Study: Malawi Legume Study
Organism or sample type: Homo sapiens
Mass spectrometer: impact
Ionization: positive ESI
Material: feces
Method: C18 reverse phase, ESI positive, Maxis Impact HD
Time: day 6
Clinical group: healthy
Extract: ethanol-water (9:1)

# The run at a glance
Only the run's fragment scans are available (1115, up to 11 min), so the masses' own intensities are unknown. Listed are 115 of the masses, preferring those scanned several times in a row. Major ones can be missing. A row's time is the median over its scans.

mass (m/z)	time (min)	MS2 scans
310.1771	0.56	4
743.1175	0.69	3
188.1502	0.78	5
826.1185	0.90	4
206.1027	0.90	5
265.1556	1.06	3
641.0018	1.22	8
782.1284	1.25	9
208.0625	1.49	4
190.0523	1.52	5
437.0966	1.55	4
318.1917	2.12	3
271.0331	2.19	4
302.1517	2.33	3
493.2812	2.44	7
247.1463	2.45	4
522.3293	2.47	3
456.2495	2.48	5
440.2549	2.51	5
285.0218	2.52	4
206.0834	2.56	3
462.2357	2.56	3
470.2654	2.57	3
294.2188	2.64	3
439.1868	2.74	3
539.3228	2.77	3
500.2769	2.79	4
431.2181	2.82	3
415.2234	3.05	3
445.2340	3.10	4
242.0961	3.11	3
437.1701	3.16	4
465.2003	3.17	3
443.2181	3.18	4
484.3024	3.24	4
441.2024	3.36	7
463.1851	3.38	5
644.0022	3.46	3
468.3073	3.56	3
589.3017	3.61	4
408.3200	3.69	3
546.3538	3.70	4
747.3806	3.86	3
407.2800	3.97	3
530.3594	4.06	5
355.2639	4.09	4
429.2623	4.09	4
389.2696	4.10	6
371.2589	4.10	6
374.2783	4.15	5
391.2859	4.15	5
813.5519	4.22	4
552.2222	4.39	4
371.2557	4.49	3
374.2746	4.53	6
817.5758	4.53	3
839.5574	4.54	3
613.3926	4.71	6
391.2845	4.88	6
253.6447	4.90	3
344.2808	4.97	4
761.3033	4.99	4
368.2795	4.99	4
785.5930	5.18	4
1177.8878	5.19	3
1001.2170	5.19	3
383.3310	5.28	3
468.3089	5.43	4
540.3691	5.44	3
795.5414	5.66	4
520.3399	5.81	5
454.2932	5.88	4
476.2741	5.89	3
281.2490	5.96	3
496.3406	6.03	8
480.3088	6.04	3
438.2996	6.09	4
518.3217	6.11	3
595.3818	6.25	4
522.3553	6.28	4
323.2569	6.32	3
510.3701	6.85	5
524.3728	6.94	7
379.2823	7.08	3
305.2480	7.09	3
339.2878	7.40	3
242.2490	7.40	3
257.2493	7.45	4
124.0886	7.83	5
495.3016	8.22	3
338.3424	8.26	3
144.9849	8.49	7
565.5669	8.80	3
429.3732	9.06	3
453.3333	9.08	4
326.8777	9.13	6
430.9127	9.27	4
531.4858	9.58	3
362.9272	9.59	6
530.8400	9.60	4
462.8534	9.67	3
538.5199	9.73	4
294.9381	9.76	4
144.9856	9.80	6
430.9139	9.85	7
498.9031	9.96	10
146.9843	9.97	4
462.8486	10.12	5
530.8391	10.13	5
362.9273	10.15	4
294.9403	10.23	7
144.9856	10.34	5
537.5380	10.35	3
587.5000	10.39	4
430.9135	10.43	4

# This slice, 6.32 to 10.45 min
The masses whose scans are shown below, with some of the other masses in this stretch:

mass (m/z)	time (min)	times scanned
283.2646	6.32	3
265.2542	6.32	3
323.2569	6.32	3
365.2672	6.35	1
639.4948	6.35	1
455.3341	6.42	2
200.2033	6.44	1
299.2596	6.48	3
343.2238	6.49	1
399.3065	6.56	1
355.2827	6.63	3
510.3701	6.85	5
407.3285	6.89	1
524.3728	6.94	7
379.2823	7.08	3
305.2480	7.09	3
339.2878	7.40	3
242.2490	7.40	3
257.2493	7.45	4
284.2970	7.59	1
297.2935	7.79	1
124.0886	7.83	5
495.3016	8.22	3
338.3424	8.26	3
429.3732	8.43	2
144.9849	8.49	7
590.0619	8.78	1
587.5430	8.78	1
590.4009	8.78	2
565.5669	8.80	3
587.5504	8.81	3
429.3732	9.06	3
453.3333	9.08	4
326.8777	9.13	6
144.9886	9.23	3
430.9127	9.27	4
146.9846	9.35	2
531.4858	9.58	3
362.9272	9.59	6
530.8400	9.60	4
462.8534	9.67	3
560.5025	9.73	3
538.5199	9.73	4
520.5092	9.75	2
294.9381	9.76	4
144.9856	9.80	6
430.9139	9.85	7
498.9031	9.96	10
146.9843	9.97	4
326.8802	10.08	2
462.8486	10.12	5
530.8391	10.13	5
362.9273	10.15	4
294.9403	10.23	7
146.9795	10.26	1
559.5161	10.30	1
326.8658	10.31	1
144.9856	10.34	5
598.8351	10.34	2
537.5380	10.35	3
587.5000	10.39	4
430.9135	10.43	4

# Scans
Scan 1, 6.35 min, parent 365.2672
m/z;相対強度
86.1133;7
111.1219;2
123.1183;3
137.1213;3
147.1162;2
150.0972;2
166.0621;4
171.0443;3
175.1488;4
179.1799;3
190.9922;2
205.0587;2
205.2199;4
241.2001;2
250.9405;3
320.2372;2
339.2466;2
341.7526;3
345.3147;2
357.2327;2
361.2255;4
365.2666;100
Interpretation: Best ion formula, uncertain: C20H38NaO4+. Another ion of the same compound would help confirm this.

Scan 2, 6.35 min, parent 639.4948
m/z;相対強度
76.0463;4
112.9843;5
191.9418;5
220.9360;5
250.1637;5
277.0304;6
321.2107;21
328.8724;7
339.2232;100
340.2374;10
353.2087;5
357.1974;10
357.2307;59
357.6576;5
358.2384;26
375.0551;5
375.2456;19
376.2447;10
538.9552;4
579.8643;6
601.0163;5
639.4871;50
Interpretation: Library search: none. Ranked ion formulas (unconfirmed): C36H67N2O7+, score 0.19.

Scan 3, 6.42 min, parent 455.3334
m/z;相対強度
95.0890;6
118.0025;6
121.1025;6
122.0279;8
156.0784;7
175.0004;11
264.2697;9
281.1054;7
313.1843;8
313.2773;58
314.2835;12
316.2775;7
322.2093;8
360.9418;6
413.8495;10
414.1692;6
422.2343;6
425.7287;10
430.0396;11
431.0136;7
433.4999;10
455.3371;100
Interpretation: Best ion formula, uncertain: C24H48NaO6+. This scan alone may not settle the call.

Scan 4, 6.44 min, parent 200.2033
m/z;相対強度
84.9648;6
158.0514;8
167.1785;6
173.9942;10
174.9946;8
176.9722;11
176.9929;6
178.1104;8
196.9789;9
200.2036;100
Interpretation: Best ion formula, uncertain: C12H26NO+. This scan alone may not settle the call.

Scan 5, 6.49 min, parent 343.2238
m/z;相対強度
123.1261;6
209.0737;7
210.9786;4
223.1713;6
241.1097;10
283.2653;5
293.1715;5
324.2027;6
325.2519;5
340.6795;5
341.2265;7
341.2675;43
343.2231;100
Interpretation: Best ion formula, uncertain: C20H32NaO3+. This scan alone may not settle the call.

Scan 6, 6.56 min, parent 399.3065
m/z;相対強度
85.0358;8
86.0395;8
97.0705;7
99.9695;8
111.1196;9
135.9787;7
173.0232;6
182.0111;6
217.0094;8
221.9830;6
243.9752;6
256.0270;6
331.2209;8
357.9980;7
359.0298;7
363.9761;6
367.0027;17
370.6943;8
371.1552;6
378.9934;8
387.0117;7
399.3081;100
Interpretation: Best ion formula, uncertain: C21H44NaO5+. Another ion of the same compound would help confirm this.

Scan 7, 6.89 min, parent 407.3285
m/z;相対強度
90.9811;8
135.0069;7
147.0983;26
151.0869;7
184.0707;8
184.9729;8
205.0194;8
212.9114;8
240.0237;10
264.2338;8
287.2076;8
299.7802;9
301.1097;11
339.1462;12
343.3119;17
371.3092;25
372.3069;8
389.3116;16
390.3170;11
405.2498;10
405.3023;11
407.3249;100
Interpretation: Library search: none. Formula: undetermined. Precursor loses 2 H2O to 371.3092, CH2O2 + H2O to 343.3119.

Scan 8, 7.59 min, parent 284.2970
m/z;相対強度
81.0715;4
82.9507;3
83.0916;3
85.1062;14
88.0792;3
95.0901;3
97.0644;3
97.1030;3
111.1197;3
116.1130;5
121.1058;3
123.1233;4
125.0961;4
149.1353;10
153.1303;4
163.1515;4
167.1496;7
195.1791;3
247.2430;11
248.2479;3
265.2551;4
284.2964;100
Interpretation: Best ion formula, uncertain: C18H38NO+.

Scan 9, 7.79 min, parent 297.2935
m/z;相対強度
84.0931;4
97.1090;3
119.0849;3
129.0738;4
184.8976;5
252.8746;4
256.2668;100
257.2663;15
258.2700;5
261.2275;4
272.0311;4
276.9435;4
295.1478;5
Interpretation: Best ion formula, uncertain: C18H37N2O+. This scan alone may not settle the call. Much of the strong signal is not assigned to this ion.

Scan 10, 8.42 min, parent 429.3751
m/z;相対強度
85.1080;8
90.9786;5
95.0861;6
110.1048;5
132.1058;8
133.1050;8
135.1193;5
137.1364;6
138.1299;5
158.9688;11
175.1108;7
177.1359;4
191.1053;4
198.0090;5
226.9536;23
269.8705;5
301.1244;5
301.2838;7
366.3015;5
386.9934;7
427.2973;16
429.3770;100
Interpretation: Best ion formula, uncertain: C29H49O2+. This scan alone may not settle the call.

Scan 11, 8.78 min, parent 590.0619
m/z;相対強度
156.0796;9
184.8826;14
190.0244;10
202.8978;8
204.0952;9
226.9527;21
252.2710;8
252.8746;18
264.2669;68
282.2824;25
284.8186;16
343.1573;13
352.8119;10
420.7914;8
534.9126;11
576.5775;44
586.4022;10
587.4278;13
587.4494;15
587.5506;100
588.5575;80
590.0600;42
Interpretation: Reads as inorganic or metal-containing ion. This scan alone may not settle the call. Estimated probability 0.76.

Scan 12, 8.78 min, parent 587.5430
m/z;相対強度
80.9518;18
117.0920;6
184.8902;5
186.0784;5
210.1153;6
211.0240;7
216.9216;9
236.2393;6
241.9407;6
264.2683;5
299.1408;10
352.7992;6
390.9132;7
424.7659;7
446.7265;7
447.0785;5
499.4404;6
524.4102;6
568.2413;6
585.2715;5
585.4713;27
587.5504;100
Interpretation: Best ion formula, uncertain: C36H72N2NaO2+. Another ion of the same compound would help confirm this.

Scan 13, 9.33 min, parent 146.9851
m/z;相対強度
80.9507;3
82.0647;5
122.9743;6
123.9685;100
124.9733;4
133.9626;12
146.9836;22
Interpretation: Reads as inorganic or metal-containing ion. This scan alone may not settle the call. Estimated probability 0.75.

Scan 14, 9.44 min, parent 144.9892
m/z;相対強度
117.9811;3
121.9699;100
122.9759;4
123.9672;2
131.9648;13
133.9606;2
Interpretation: Reads as inorganic or metal-containing ion. Estimated probability 0.80.

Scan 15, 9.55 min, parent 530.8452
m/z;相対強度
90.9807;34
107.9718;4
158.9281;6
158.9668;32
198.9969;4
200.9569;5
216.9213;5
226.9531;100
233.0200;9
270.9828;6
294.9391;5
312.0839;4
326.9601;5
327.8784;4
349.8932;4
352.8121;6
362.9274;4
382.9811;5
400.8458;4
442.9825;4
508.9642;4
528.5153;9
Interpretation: Reads as inorganic or metal-containing ion. Estimated probability 0.80.

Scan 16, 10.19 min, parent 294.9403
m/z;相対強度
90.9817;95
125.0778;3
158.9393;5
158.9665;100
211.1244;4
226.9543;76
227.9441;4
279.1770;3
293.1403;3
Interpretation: Reads as salt cluster ion. Estimated probability 0.80.

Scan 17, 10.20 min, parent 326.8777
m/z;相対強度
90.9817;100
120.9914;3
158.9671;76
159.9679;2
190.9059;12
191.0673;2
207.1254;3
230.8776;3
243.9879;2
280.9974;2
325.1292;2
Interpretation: Reads as salt cluster ion (C2H4O4Cl2F3Na3K+). This scan alone may not settle the call. Estimated probability 0.92.

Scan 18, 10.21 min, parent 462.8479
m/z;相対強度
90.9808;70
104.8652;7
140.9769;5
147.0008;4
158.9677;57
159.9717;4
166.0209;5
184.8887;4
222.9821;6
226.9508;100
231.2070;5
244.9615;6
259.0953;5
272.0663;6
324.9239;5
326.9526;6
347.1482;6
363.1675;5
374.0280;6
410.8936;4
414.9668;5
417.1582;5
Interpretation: Reads as inorganic or metal-containing ion. This scan alone may not settle the call. Estimated probability 0.60.

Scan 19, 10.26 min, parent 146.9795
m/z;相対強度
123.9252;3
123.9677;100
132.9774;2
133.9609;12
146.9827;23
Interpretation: Reads as inorganic or metal-containing ion. Estimated probability 0.80.

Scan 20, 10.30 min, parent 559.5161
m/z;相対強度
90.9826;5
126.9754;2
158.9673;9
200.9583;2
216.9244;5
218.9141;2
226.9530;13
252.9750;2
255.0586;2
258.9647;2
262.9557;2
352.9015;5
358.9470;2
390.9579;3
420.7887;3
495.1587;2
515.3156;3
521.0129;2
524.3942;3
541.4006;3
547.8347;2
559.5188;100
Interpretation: Best ion formula, uncertain: C34H68N2NaO2+. Another ion of the same compound would help confirm this.

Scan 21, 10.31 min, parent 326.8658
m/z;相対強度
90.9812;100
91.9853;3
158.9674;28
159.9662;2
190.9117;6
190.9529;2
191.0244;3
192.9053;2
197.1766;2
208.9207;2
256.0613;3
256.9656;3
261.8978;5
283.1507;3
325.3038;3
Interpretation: Reads as inorganic or metal-containing ion. This scan alone may not settle the call. Estimated probability 0.70.

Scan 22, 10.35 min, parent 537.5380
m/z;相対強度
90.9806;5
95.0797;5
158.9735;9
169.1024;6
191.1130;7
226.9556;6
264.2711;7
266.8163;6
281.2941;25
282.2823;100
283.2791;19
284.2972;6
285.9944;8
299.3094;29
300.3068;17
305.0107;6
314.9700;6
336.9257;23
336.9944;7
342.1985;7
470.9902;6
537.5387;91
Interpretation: Best ion formula, uncertain: C34H69N2O2+. Estimated probability 0.56.
Structure candidates for C34H68N2O2 [M+H]+, most likely first:
  N-[2-(hexadecanoylamino)ethyl]hexadecanamide, CCCCCCCCCCCCCCCC(=O)NCCNC(=O)CCCCCCCCCCCCCCC: 39%
  other: 61%

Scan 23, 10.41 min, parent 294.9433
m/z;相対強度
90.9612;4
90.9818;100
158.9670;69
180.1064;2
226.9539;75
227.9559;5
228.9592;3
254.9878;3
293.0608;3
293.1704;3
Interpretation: Reads as inorganic or metal-containing ion. Estimated probability 0.80.

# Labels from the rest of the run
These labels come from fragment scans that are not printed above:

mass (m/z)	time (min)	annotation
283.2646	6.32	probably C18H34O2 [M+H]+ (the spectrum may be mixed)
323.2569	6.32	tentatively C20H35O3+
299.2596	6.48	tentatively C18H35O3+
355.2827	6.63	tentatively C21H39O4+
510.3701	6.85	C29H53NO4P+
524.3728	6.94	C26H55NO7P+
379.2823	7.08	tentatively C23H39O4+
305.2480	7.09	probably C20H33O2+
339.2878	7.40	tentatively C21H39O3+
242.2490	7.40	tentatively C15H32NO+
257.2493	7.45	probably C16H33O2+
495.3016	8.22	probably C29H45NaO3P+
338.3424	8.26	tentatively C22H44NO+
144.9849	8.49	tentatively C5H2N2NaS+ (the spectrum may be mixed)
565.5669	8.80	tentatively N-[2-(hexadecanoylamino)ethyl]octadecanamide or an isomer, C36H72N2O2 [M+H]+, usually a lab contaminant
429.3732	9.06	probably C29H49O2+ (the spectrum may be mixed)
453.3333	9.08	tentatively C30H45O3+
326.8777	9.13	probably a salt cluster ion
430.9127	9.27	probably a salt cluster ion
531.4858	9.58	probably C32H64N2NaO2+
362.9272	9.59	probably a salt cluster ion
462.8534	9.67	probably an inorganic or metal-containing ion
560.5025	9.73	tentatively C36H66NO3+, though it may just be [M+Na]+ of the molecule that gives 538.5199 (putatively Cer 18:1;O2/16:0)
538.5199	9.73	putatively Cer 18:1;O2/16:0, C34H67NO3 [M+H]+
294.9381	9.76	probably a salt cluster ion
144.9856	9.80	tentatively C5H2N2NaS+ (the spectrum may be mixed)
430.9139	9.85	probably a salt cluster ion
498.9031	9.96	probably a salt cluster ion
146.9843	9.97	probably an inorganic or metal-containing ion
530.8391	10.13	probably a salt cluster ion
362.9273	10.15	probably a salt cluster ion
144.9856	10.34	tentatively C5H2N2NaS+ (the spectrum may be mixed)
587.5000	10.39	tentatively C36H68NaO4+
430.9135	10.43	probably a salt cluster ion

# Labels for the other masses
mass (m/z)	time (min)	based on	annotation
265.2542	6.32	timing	probably [M+H-H2O]+ of the molecule that gives 283.2646 (C18H34O2)
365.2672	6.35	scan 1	tentatively C20H38NaO4+
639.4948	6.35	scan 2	no label
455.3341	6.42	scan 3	tentatively C24H48NaO6+
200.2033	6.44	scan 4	tentatively C12H26NO+
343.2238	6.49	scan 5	tentatively C20H32NaO3+
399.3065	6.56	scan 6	tentatively C21H44NaO5+
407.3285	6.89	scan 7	no label
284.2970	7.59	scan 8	tentatively C18H38NO+
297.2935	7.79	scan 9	tentatively C18H37N2O+ (the spectrum may be mixed)
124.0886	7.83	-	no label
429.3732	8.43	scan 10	tentatively C29H49O2+
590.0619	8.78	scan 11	probably an inorganic or metal-containing ion
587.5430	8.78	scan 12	tentatively C36H72N2NaO2+
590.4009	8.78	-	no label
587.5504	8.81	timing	probably [M+Na]+ of the molecule that gives 565.5669 (tentatively N-[2-(hexadecanoylamino)ethyl]octadecanamide or an isomer), usually a lab contaminant
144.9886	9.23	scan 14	probably an inorganic or metal-containing ion
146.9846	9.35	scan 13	probably an inorganic or metal-containing ion
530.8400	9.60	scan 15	probably an inorganic or metal-containing ion
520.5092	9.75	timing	probably [M+H-H2O]+ of the molecule that gives 538.5199 (putatively Cer 18:1;O2/16:0)
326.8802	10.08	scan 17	probably a salt cluster ion
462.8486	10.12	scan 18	probably an inorganic or metal-containing ion
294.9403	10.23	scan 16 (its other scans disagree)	probably a salt cluster ion
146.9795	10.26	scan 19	probably an inorganic or metal-containing ion
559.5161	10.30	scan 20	tentatively C34H68N2NaO2+
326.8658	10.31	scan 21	probably an inorganic or metal-containing ion
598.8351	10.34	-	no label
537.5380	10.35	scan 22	tentatively C34H69N2O2+

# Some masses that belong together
- At 6.32 min, 2 masses probably come from one molecule, C18H34O2: 283.2646 [M+H]+ and 265.2542 [M+H-H2O]+.
- At 8.80 min, 2 masses probably come from one molecule, tentatively N-[2-(hexadecanoylamino)ethyl]octadecanamide or an isomer (C36H72N2O2), usually a lab contaminant: 565.5669 [M+H]+ and 587.5504 [M+Na]+.
- At 9.73 min, 2 masses probably come from one molecule, putatively Cer 18:1;O2/16:0 (C34H67NO3): 538.5199 [M+H]+ and 520.5092 [M+H-H2O]+.